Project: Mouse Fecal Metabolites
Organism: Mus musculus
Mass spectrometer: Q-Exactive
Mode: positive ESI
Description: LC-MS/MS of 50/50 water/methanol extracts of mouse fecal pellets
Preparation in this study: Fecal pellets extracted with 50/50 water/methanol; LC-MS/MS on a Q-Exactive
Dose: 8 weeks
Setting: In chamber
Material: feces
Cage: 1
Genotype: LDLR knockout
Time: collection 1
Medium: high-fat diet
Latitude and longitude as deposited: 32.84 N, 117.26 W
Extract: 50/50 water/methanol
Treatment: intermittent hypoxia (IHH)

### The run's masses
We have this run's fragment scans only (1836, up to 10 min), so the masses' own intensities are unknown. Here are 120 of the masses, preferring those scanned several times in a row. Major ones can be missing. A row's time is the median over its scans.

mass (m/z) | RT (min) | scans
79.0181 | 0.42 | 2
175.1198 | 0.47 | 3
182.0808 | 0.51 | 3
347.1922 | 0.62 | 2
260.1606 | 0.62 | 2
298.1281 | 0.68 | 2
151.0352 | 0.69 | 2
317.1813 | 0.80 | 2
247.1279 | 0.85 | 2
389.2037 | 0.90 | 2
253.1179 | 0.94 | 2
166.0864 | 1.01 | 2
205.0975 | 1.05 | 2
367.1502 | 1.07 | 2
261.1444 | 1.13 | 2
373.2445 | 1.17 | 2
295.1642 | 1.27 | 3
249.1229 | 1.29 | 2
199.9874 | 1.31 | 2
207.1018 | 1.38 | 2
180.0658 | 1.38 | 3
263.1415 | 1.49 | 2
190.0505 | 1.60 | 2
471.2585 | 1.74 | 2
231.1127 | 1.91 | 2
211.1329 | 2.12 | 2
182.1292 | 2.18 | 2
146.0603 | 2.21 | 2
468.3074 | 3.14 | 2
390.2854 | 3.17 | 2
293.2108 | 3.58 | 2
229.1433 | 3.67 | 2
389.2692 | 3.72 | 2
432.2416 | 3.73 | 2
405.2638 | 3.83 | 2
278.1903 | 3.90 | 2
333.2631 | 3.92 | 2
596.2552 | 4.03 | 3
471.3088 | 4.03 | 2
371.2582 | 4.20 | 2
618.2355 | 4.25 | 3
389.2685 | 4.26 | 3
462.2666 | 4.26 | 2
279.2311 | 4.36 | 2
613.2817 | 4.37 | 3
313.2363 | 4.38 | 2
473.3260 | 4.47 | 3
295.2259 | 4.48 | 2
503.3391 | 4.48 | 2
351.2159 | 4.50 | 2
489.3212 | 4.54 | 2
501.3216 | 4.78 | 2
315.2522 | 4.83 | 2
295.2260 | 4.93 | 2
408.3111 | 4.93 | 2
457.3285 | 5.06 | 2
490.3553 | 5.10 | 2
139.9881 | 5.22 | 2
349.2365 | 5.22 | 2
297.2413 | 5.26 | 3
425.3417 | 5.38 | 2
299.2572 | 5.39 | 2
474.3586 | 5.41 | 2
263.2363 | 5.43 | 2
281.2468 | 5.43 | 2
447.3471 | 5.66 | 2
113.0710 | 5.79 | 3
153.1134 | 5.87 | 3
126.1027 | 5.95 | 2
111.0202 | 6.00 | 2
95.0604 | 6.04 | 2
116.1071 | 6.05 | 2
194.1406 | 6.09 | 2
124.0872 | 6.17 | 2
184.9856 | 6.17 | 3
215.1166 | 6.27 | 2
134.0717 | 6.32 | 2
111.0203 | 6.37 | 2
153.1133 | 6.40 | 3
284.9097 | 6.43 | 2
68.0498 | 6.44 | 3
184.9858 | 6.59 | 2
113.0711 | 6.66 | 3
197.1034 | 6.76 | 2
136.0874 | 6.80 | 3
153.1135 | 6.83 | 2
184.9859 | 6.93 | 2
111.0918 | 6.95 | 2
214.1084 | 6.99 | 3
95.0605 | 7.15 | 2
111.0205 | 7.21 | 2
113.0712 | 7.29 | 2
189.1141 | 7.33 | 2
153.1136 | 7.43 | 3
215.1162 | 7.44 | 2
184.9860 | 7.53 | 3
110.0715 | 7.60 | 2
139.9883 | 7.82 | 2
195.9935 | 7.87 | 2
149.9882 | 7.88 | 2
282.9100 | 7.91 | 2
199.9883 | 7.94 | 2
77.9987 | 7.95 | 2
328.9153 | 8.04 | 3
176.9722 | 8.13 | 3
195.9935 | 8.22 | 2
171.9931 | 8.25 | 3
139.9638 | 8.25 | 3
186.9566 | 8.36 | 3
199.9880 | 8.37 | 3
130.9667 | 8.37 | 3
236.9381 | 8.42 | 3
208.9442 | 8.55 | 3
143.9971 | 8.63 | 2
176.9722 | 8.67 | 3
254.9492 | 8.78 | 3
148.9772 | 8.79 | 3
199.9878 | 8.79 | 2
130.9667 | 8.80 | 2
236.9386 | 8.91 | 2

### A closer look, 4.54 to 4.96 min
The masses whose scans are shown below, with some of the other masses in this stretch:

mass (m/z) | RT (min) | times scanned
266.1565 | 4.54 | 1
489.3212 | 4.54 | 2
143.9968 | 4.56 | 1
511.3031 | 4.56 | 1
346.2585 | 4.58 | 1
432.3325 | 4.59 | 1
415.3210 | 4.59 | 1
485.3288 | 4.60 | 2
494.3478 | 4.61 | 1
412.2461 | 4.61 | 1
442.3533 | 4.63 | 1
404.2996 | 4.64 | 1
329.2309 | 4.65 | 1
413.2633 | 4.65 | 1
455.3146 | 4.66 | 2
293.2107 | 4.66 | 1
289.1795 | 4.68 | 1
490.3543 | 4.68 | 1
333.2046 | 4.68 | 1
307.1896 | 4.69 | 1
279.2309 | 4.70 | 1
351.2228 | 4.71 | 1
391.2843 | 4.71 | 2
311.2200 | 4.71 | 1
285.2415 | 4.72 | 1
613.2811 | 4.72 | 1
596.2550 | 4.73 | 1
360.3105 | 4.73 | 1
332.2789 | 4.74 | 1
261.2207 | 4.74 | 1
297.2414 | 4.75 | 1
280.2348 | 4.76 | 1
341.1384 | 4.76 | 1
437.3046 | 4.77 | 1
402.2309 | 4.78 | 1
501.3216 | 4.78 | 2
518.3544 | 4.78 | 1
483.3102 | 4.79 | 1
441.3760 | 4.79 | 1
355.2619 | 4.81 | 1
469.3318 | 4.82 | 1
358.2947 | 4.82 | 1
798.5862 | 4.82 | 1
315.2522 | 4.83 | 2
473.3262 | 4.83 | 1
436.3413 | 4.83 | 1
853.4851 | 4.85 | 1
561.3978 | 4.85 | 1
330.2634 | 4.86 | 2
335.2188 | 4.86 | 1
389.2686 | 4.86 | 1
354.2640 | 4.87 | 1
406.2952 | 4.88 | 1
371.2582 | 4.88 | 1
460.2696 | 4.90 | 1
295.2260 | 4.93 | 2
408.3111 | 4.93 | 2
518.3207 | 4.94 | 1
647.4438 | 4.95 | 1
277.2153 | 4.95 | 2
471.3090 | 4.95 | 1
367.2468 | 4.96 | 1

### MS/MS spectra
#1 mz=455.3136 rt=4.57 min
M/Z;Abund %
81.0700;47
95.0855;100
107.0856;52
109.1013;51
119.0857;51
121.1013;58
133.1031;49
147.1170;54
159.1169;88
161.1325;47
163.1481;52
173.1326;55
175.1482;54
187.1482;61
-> Ion formula C29H43O4+; adduct and structure open.
Peak assignments:
m/z 187.1482 C14H19+
m/z 175.1482 C13H19+
m/z 173.1326 C13H17+
m/z 163.1481 C12H19+
m/z 161.1325 C12H17+
m/z 159.1169 C12H15+
m/z 147.1170 C11H15+
m/z 119.0857 C9H11+
m/z 109.1013 C8H13+
m/z 107.0856 C8H11+
m/z 95.0855 C7H11+
m/z 81.0700 C6H9+

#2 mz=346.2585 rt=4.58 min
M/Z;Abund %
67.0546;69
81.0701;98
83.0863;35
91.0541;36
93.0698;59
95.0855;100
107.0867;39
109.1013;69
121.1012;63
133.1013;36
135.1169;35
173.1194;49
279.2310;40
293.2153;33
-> Ion formula C18H36NO5+; adduct and structure open.
Peak assignments:
m/z 135.1169 C10H15+
m/z 133.1013 C10H13+
m/z 109.1013 C8H13+
m/z 107.0867 C8H11+
m/z 95.0855 C7H11+
m/z 93.0698 C7H9+
m/z 91.0541 C7H7+
m/z 83.0863 C6H11+
m/z 81.0701 C6H9+
m/z 67.0546 C5H7+

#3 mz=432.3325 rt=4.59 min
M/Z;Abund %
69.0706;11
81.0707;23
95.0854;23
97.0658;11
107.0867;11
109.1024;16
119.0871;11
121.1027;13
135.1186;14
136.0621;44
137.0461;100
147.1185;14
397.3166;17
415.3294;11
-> By mass alone: 109.1024 C8H13+, 107.0867 C8H11+, 81.0707 C6H9+, 69.0706 C5H9+. No confident formula. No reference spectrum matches.

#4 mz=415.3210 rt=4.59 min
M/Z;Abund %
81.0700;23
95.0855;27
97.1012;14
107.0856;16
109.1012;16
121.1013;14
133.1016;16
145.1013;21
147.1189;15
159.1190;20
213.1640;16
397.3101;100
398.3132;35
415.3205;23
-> Ion formula C27H43O3+; adduct and structure open.
Peak assignments:
m/z 415.3205 precursor
m/z 397.3101 C27H41O2+ loss of H2O
m/z 213.1640 C16H21+
m/z 145.1013 C11H13+
m/z 133.1016 C10H13+
m/z 109.1012 C8H13+
m/z 107.0856 C8H11+
m/z 97.1012 C7H13+
m/z 95.0855 C7H11+
m/z 81.0700 C6H9+

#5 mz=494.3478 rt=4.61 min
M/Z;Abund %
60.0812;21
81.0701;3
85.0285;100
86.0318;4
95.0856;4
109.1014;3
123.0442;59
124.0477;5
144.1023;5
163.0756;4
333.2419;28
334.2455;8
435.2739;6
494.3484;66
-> acylcarnitine; CAR 21:4;O2; C28H47NO6; [M+H]+.
Peak assignments:
m/z 494.3484 precursor
m/z 435.2739 C25H39O6+ loss of C3H9N
m/z 333.2419 C21H33O3+
m/z 144.1023 C7H14NO2+
m/z 123.0442 C7H7O2+
m/z 95.0856 C7H11+
m/z 85.0285 C4H5O2+
m/z 60.0812 C3H10N+

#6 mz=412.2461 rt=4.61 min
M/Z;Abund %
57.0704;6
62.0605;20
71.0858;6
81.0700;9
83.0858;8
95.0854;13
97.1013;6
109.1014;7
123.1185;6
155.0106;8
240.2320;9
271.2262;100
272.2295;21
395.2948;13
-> Fragments are those of a lysophosphatidylethanolamine. Mass fits LPE 13:0, C18H38NO7P, as [M+H]+.
Peak assignments:
m/z 271.2262 C16H31O3+
m/z 240.2320 C15H30NO+
m/z 155.0106 C3H8O5P+
m/z 123.1185 C9H15+
m/z 109.1014 C8H13+
m/z 97.1013 C7H13+
m/z 95.0854 C7H11+
m/z 83.0858 C6H11+
m/z 81.0700 C6H9+
m/z 71.0858 C5H11+
m/z 62.0605 C2H8NO+
m/z 57.0704 C4H9+

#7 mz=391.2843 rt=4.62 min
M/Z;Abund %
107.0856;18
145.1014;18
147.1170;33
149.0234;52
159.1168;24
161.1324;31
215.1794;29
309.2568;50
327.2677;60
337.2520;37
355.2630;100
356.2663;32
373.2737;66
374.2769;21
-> Neutral formula C24H38O4 ([M+H]+); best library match 12-Ketolithocholic acid, SMILES CC(CCC(=O)O)C1CCC2C3CCC4CC(O)CCC4(C)C3CC(=O)C12C.
Peak assignments:
m/z 373.2737 C24H37O3+ loss of H2O
m/z 355.2630 C24H35O2+ loss of 2 H2O
m/z 337.2520 C24H33O+ loss of 3 H2O
m/z 327.2677 C23H35O+ loss of CH2O2 + H2O
m/z 309.2568 C23H33+
m/z 215.1794 C16H23+
m/z 161.1324 C12H17+
m/z 159.1168 C12H15+
m/z 147.1170 C11H15+
m/z 145.1014 C11H13+
m/z 107.0856 C8H11+

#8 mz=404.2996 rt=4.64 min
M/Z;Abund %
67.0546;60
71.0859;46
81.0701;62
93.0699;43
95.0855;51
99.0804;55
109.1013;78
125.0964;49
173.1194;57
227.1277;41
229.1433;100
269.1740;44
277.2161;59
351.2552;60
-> Ion formula C21H42NO6+; adduct and structure open.
Peak assignments:
m/z 351.2552 C21H35O4+ loss of 2 H2O + NH3
m/z 277.2161 C18H29O2+
m/z 229.1433 C12H21O4+
m/z 125.0964 C8H13O+
m/z 109.1013 C8H13+
m/z 99.0804 C6H11O+
m/z 95.0855 C7H11+
m/z 93.0699 C7H9+
m/z 81.0701 C6H9+
m/z 71.0859 C5H11+
m/z 67.0546 C5H7+

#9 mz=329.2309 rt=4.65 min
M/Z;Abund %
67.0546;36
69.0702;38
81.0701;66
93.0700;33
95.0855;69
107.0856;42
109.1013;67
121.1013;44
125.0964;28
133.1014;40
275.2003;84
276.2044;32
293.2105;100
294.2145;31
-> Ion formula C18H33O5+; adduct and structure open. Class: Fatty Acyls.
Peak assignments:
m/z 293.2105 C18H29O3+ loss of 2 H2O
m/z 275.2003 C18H27O2+ loss of 3 H2O
m/z 133.1014 C10H13+
m/z 125.0964 C8H13O+
m/z 109.1013 C8H13+
m/z 107.0856 C8H11+
m/z 95.0855 C7H11+
m/z 93.0700 C7H9+
m/z 81.0701 C6H9+
m/z 69.0702 C5H9+
m/z 67.0546 C5H7+

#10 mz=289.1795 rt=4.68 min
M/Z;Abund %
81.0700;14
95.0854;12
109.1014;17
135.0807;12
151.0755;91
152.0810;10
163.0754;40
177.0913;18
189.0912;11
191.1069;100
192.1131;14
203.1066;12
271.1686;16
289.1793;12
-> Ion formula C18H25O3+; adduct and structure open.
Peak assignments:
m/z 289.1793 precursor
m/z 271.1686 C18H23O2+ loss of H2O
m/z 203.1066 C13H15O2+ loss of C5H10O
m/z 191.1069 C12H15O2+ loss of C6H10O
m/z 189.0912 C12H13O2+
m/z 177.0913 C11H13O2+
m/z 163.0754 C10H11O2+
m/z 151.0755 C9H11O2+
m/z 135.0807 C9H11O+
m/z 109.1014 C8H13+
m/z 95.0854 C7H11+
m/z 81.0700 C6H9+

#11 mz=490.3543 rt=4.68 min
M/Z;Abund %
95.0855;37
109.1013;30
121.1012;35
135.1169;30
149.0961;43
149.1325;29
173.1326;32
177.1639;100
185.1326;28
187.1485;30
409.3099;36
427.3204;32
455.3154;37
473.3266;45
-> C29H48NO5+; most likely C29H44O5 as [M+NH4]+. No structure assigned.
Peak assignments:
m/z 473.3266 C29H45O5+ loss of NH3
m/z 455.3154 C29H43O4+ loss of H2O + NH3
m/z 427.3204 C28H43O3+ loss of CH5NO2
m/z 409.3099 C28H41O2+
m/z 187.1485 C14H19+
m/z 185.1326 C14H17+
m/z 177.1639 C13H21+
m/z 173.1326 C13H17+
m/z 149.1325 C11H17+
m/z 149.0961 C10H13O+
m/z 135.1169 C10H15+
m/z 109.1013 C8H13+
m/z 95.0855 C7H11+

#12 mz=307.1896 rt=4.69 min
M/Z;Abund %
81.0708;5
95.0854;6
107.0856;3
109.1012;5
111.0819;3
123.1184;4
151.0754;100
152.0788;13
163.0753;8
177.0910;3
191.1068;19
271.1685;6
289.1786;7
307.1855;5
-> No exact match. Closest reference: 5'-Carboxy-alpha-chromanol, Cc1c(C)c2c(c(C)c1O)CCC(C)(CCCC(C)C(=O)O)O2 ([M+H]+ 321.2060), shifted by -14.0157 (-CH2). 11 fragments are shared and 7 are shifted. That gives C18H26O4 ([M+H]+). Treat the relationship as a lead only.
Peak assignments:
m/z 289.1786 C18H25O3+ loss of H2O
m/z 191.1068 C12H15O2+
m/z 177.0910 C11H13O2+
m/z 163.0753 C10H11O2+
m/z 151.0754 C9H11O2+
m/z 123.1184 C9H15+
m/z 109.1012 C8H13+
m/z 107.0856 C8H11+
m/z 95.0854 C7H11+
m/z 81.0708 C6H9+

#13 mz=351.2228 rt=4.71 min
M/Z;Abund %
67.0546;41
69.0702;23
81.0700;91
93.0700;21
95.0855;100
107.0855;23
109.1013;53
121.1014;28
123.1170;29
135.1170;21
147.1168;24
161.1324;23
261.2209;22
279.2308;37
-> By mass alone: 135.1170 C10H15+, 123.1170 C9H15+, 109.1013 C8H13+, 93.0700 C7H9+, 81.0700 C6H9+, 69.0702 C5H9+, 67.0546 C5H7+. No confident formula. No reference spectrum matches.

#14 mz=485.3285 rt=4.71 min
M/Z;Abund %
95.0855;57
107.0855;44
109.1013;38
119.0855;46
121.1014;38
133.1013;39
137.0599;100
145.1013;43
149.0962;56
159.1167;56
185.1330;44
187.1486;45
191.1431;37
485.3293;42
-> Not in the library, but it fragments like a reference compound (COC(=O)C1(C)CCC2(C)CCC3(C)C(=C2C1)CC(=O)C1C2(C)CCC(=O)C(C)(C)C2CCC13C) offset by +1.9793 = +O -CH2. (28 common, 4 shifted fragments) That gives C30H44O5 ([M+H]+). Treat the relationship as a lead only.
Peak assignments:
m/z 485.3293 precursor
m/z 191.1431 C13H19O+
m/z 187.1486 C14H19+
m/z 159.1167 C12H15+
m/z 149.0962 C10H13O+
m/z 145.1013 C11H13+
m/z 137.0599 C8H9O2+
m/z 133.1013 C10H13+
m/z 119.0855 C9H11+
m/z 109.1013 C8H13+
m/z 107.0855 C8H11+
m/z 95.0855 C7H11+

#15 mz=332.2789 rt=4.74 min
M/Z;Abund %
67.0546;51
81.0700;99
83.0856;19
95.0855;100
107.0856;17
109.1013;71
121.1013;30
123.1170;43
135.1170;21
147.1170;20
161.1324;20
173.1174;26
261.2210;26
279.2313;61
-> C18H38NO4+; most likely C18H34O4 as [M+NH4]+. No structure assigned.
Peak assignments:
m/z 279.2313 C18H31O2+ loss of 2 H2O + NH3
m/z 261.2210 C18H29O+
m/z 173.1174 C9H17O3+
m/z 161.1324 C12H17+
m/z 147.1170 C11H15+
m/z 135.1170 C10H15+
m/z 123.1170 C9H15+
m/z 109.1013 C8H13+
m/z 107.0856 C8H11+
m/z 95.0855 C7H11+
m/z 83.0856 C6H11+
m/z 81.0700 C6H9+
m/z 67.0546 C5H7+

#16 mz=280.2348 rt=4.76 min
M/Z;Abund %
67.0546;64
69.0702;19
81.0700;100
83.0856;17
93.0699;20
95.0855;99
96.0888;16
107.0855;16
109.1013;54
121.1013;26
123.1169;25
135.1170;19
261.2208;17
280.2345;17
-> Ion formula probably C18H31O2+. The selected precursor is its M+1 isotope peak.

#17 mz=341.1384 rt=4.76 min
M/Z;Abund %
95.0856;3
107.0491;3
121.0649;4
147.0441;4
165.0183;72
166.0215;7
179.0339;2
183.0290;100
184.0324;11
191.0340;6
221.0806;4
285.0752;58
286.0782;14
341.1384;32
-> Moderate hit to 8-Prenylnaringenin, CC(C)=CCc1c(O)cc(O)c2c1OC(c1ccc(O)cc1)CC2=O; C20H20O5 as [M+H]+. The formula is firmer than the structure. The isomer 6-Prenylnaringenin (CC(C)=CCc1c(O)cc2c(c1O)C(=O)CC(c1ccc(O)cc1)O2) fits about as well.
Peak assignments:
m/z 341.1384 precursor
m/z 285.0752 C16H13O5+ loss of C4H8
m/z 221.0806 C12H13O4+
m/z 191.0340 C10H7O4+
m/z 183.0290 C8H7O5+
m/z 179.0339 C9H7O4+
m/z 165.0183 C8H5O4+
m/z 147.0441 C9H7O2+
m/z 121.0649 C8H9O+
m/z 107.0491 C7H7O+

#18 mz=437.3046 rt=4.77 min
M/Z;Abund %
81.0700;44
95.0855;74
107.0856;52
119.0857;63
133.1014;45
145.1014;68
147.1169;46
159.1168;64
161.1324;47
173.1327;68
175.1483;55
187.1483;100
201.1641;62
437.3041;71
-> Ion formula C29H41O3+; adduct and structure open.
Peak assignments:
m/z 437.3041 precursor
m/z 201.1641 C15H21+
m/z 187.1483 C14H19+
m/z 175.1483 C13H19+
m/z 173.1327 C13H17+
m/z 161.1324 C12H17+
m/z 159.1168 C12H15+
m/z 147.1169 C11H15+
m/z 145.1014 C11H13+
m/z 133.1014 C10H13+
m/z 119.0857 C9H11+
m/z 107.0856 C8H11+
m/z 95.0855 C7H11+
m/z 81.0700 C6H9+

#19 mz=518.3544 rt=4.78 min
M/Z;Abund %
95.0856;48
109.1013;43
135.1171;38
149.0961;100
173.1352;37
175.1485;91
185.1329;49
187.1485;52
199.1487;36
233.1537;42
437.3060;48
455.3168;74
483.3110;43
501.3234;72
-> Ion formula probably C31H49O6+. The selected precursor is its M+1 isotope peak.

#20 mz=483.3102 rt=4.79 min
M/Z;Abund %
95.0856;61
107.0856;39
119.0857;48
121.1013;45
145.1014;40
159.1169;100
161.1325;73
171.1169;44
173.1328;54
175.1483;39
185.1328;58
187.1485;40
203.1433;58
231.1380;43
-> Level 3: related to the [M+H-H2O]+ ion of Arjungenin, CC1(C)CCC2(C(=O)O)CCC3(C)C(=CCC4C5(C)CC(O)C(O)C(C)(CO)C5CCC43C)C2C1O, with -H4 (-4.0313 Da). 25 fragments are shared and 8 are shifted. Ion formula C30H43O5+. The formula is firmer than the structure.
Peak assignments:
m/z 231.1380 C15H19O2+
m/z 187.1485 C14H19+
m/z 185.1328 C14H17+
m/z 175.1483 C13H19+
m/z 173.1328 C13H17+
m/z 171.1169 C13H15+
m/z 161.1325 C12H17+
m/z 159.1169 C12H15+
m/z 145.1014 C11H13+
m/z 119.0857 C9H11+
m/z 95.0856 C7H11+

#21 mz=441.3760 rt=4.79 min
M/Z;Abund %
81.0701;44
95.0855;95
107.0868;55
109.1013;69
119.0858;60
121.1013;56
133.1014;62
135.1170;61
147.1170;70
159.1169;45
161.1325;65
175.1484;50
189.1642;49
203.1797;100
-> Ion formula C30H49O2+; adduct and structure open.
Peak assignments:
m/z 203.1797 C15H23+
m/z 189.1642 C14H21+
m/z 175.1484 C13H19+
m/z 161.1325 C12H17+
m/z 159.1169 C12H15+
m/z 147.1170 C11H15+
m/z 135.1170 C10H15+
m/z 133.1014 C10H13+
m/z 119.0858 C9H11+
m/z 109.1013 C8H13+
m/z 107.0868 C8H11+
m/z 95.0855 C7H11+
m/z 81.0701 C6H9+

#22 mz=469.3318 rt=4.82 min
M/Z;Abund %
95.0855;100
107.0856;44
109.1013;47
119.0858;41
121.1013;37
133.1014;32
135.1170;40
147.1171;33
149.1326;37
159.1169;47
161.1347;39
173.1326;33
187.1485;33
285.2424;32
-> C30H45O4+; most likely C30H44O4 as [M+H]+. No structure assigned.
Chance of each structure for C30H44O4 [M+H]+:
CC1(C(=O)O)CCC2(C)CCC3(C)C(=C2C1)CC(=O)C1C2(C)CCC(=O)C(C)(C)C2CCC13C (8%)
CC1(C)CCC23CCC4(C)C(CCC5C6(C)CC(=O)C(=O)C(C)(C)C6CCC54C)C2C1OC3=O (3%)
none of these (89%)
Peak assignments:
m/z 285.2424 C17H33O3+
m/z 187.1485 C14H19+
m/z 173.1326 C13H17+
m/z 159.1169 C12H15+
m/z 149.1326 C11H17+
m/z 147.1171 C11H15+
m/z 135.1170 C10H15+
m/z 133.1014 C10H13+
m/z 119.0858 C9H11+
m/z 109.1013 C8H13+
m/z 107.0856 C8H11+
m/z 95.0855 C7H11+

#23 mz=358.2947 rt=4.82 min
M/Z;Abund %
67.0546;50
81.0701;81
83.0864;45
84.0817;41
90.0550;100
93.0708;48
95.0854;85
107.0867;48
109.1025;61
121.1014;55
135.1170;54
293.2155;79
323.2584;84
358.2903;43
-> Ion formula C20H40NO4+; adduct and structure open.
Peak assignments:
m/z 323.2584 C20H35O3+ loss of H2O + NH3
m/z 135.1170 C10H15+
m/z 109.1025 C8H13+
m/z 107.0867 C8H11+
m/z 95.0854 C7H11+
m/z 93.0708 C7H9+
m/z 83.0864 C6H11+
m/z 81.0701 C6H9+
m/z 67.0546 C5H7+

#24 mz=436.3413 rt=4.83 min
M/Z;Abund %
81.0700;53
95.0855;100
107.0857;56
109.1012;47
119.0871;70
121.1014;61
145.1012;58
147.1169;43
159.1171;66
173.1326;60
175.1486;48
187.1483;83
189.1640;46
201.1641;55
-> Ion formula C26H46NO4+; adduct and structure open. This scan alone may not settle the call.
Peak assignments:
m/z 201.1641 C15H21+
m/z 189.1640 C14H21+
m/z 187.1483 C14H19+
m/z 175.1486 C13H19+
m/z 173.1326 C13H17+
m/z 159.1171 C12H15+
m/z 147.1169 C11H15+
m/z 145.1012 C11H13+
m/z 119.0871 C9H11+
m/z 109.1012 C8H13+
m/z 107.0857 C8H11+
m/z 95.0855 C7H11+
m/z 81.0700 C6H9+

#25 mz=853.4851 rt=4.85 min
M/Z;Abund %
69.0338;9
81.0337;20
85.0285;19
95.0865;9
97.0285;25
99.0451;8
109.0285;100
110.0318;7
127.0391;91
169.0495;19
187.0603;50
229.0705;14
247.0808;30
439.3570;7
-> C45H73O15+; most likely C45H72O15 as [M+H]+. No structure assigned.
Peak assignments:
m/z 439.3570 C30H47O2+
m/z 247.0808 C10H15O7+
m/z 229.0705 C10H13O6+
m/z 187.0603 C8H11O5+
m/z 169.0495 C8H9O4+
m/z 127.0391 C6H7O3+
m/z 109.0285 C6H5O2+
m/z 99.0451 C5H7O2+
m/z 97.0285 C5H5O2+
m/z 95.0865 C7H11+
m/z 85.0285 C4H5O2+
m/z 81.0337 C5H5O+
m/z 69.0338 C4H5O+

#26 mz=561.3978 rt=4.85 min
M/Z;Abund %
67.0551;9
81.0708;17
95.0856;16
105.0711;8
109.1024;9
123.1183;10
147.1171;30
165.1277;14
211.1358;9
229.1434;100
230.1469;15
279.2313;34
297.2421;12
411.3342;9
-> C30H57O9+; most likely C30H56O9 as [M+H]+. No structure assigned.
Peak assignments:
m/z 297.2421 C18H33O3+
m/z 279.2313 C18H31O2+
m/z 229.1434 C12H21O4+
m/z 165.1277 C11H17O+
m/z 147.1171 C11H15+
m/z 123.1183 C9H15+
m/z 109.1024 C8H13+
m/z 105.0711 C8H9+
m/z 95.0856 C7H11+
m/z 81.0708 C6H9+
m/z 67.0551 C5H7+

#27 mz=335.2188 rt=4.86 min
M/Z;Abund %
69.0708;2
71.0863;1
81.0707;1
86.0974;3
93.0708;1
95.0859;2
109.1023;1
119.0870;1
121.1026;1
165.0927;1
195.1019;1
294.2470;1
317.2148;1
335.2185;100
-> By mass alone: 109.1023 C8H13+, 95.0859 C7H11+, 93.0708 C7H9+, 86.0974 C5H12N+, 81.0707 C6H9+, 71.0863 C5H11+, 69.0708 C5H9+. Often a marker: 86.0974 (leucine or isoleucine immonium); isomers are possible. No confident formula. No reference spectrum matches.

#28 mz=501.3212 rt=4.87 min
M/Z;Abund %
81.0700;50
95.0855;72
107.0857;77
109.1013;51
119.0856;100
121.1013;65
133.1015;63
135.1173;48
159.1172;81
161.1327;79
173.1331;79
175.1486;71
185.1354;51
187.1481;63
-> Ion formula C30H45O6+; adduct and structure open. This scan alone may not settle the call.
Peak assignments:
m/z 187.1481 C14H19+
m/z 175.1486 C13H19+
m/z 173.1331 C13H17+
m/z 161.1327 C12H17+
m/z 159.1172 C12H15+
m/z 135.1173 C10H15+
m/z 133.1015 C10H13+
m/z 119.0856 C9H11+
m/z 109.1013 C8H13+
m/z 107.0857 C8H11+
m/z 95.0855 C7H11+
m/z 81.0700 C6H9+

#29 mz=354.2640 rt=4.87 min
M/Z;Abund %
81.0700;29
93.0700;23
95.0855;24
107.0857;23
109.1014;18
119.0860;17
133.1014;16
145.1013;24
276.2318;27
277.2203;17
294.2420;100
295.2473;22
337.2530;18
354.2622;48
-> Ion formula C20H36NO4+; adduct and structure open.
Peak assignments:
m/z 354.2622 precursor
m/z 294.2420 C18H32NO2+ loss of C2H4O2
m/z 276.2318 C18H30NO+ loss of C2H6O3
m/z 145.1013 C11H13+
m/z 133.1014 C10H13+
m/z 119.0860 C9H11+
m/z 109.1014 C8H13+
m/z 107.0857 C8H11+
m/z 95.0855 C7H11+
m/z 93.0700 C7H9+
m/z 81.0700 C6H9+

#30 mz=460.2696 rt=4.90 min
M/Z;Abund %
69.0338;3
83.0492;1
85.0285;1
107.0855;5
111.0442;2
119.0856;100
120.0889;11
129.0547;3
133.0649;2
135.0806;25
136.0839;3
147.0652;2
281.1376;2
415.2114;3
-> By mass alone: 119.0856 C9H11+. No confident formula. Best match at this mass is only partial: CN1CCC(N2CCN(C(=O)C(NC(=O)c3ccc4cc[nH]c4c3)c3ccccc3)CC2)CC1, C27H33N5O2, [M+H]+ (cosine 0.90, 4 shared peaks).

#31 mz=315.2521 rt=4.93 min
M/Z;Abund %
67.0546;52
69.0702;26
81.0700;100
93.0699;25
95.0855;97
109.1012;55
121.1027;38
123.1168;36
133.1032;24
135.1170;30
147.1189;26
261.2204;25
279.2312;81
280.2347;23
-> C18H35O4+; most likely C18H34O4 as [M+H]+. No structure assigned.
Chance of each structure for C18H34O4 [M+H]+:
18-hydroxy-(9,10)-epoxy-octadecanoate, O=C(O)CCCCCCCC1OC1CCCCCCCCO (10%)
none of these (90%)
Peak assignments:
m/z 279.2312 C18H31O2+ loss of 2 H2O
m/z 261.2204 C18H29O+ loss of 3 H2O
m/z 135.1170 C10H15+
m/z 123.1168 C9H15+
m/z 109.1012 C8H13+
m/z 95.0855 C7H11+
m/z 93.0699 C7H9+
m/z 81.0700 C6H9+
m/z 69.0702 C5H9+
m/z 67.0546 C5H7+

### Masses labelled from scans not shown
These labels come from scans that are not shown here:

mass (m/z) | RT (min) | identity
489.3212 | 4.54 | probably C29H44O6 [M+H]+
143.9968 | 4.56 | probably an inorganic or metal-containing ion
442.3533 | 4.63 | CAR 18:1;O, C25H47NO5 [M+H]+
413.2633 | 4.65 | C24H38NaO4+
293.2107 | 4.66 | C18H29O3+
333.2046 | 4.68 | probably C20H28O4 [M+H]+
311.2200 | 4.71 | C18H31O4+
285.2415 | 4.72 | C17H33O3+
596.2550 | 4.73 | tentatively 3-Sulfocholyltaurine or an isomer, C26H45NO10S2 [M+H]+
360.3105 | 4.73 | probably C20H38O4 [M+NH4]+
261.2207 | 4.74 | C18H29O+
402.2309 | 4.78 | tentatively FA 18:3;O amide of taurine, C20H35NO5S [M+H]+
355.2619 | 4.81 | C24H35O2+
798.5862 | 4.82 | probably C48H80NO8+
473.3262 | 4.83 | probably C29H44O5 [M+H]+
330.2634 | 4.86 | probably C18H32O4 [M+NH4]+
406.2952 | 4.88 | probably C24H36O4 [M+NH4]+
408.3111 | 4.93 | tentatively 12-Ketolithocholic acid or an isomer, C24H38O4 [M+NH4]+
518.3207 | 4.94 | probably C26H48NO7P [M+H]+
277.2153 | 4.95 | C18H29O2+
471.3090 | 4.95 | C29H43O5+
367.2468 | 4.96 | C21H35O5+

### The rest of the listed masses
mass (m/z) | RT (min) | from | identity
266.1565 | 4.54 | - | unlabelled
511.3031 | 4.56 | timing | probably [M+Na]+ of the molecule that gives 489.3212 (C29H44O6)
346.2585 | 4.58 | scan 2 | C18H36NO5+
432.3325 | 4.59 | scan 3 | unlabelled
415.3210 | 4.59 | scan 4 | C27H43O3+
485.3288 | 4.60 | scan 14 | probably C30H44O5 [M+H]+
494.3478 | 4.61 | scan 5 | CAR 21:4;O2, C28H47NO6 [M+H]+
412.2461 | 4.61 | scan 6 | LPE 13:0, C18H38NO7P [M+H]+
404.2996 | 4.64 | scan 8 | C21H42NO6+
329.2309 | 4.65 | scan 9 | C18H33O5+
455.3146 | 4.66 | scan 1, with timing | probably [M+H-H2O]+ of the molecule that gives 490.3543 (C29H44O5)
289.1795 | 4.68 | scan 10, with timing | probably [M+H-H2O]+ of the molecule that gives 307.1896 (C18H26O4)
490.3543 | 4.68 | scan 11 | probably C29H44O5 [M+NH4]+
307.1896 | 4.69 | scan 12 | probably C18H26O4 [M+H]+
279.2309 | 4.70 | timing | probably [M+H-2H2O]+ of the molecule that gives 332.2789 (C18H34O4)
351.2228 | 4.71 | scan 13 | unlabelled
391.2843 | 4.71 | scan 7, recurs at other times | putatively 12-Ketolithocholic acid, C24H38O4 [M+H]+ (perhaps background, or a peak's tail)
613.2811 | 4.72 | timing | probably [M+NH4]+ of the molecule that gives 596.2550 (tentatively 3-Sulfocholyltaurine or an isomer)
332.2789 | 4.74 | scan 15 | probably C18H34O4 [M+NH4]+
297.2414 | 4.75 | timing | probably [M+H-H2O]+ of the molecule that gives 315.2522 (C18H34O4)
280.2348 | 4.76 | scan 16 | perhaps an isotope peak of C18H31O2+
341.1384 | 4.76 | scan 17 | tentatively 8-Prenylnaringenin or an isomer, C20H20O5 [M+H]+
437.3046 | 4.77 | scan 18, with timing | probably [M+H-2H2O]+ of the molecule that gives 473.3262 (C29H44O5)
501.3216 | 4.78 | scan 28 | probably C30H45O6+
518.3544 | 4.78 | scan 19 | perhaps an isotope peak of C31H49O6+
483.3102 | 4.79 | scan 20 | C30H43O5+
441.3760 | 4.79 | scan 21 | C30H49O2+
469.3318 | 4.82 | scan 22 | probably C30H44O4 [M+H]+
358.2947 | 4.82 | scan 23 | C20H40NO4+
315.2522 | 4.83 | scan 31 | probably C18H34O4 [M+H]+
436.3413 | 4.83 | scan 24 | probably C26H46NO4+
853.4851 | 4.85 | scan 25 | probably C45H72O15 [M+H]+
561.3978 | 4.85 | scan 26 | probably C30H56O9 [M+H]+
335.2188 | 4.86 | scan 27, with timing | probably [M+Na]+ of the molecule that gives 330.2634 (C18H32O4)
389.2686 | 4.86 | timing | probably [M+H]+ of the molecule that gives 406.2952 (C24H36O4)
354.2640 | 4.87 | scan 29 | C20H36NO4+
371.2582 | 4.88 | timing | probably [M+H-H2O]+ of the molecule that gives 406.2952 (C24H36O4)
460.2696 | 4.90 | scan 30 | unlabelled
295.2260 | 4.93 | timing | probably [M+H-H2O]+ of the molecule that gives 330.2634 (C18H32O4)
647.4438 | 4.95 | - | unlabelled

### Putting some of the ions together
- At 4.54 min, 2 masses probably come from one molecule, C29H44O6: 489.3212 [M+H]+ and 511.3031 [M+Na]+.
- At 4.68 min, 2 masses probably come from one molecule, C29H44O5: 490.3543 [M+NH4]+ and 455.3146 [M+H-H2O]+.
- At 4.69 min, 2 masses probably come from one molecule, C18H26O4: 307.1896 [M+H]+ and 289.1795 [M+H-H2O]+.
- At 4.73 min, 2 masses probably come from one molecule, tentatively 3-Sulfocholyltaurine or an isomer (C26H45NO10S2): 596.2550 [M+H]+ and 613.2811 [M+NH4]+.
- At 4.74 min, 2 masses probably come from one molecule, C18H34O4: 332.2789 [M+NH4]+ and 279.2309 [M+H-2H2O]+.
- At 4.83 min, 2 masses probably come from one molecule, C18H34O4: 315.2522 [M+H]+ and 297.2414 [M+H-H2O]+.
- At 4.83 min, 2 masses probably come from one molecule, C29H44O5: 473.3262 [M+H]+ and 437.3046 [M+H-2H2O]+.
- At 4.86 min, 3 masses probably come from one molecule, C18H32O4: 330.2634 [M+NH4]+, 335.2188 [M+Na]+ and 295.2260 [M+H-H2O]+.
- At 4.88 min, 3 masses probably come from one molecule, C24H36O4: 406.2952 [M+NH4]+, 389.2686 [M+H]+ and 371.2582 [M+H-H2O]+.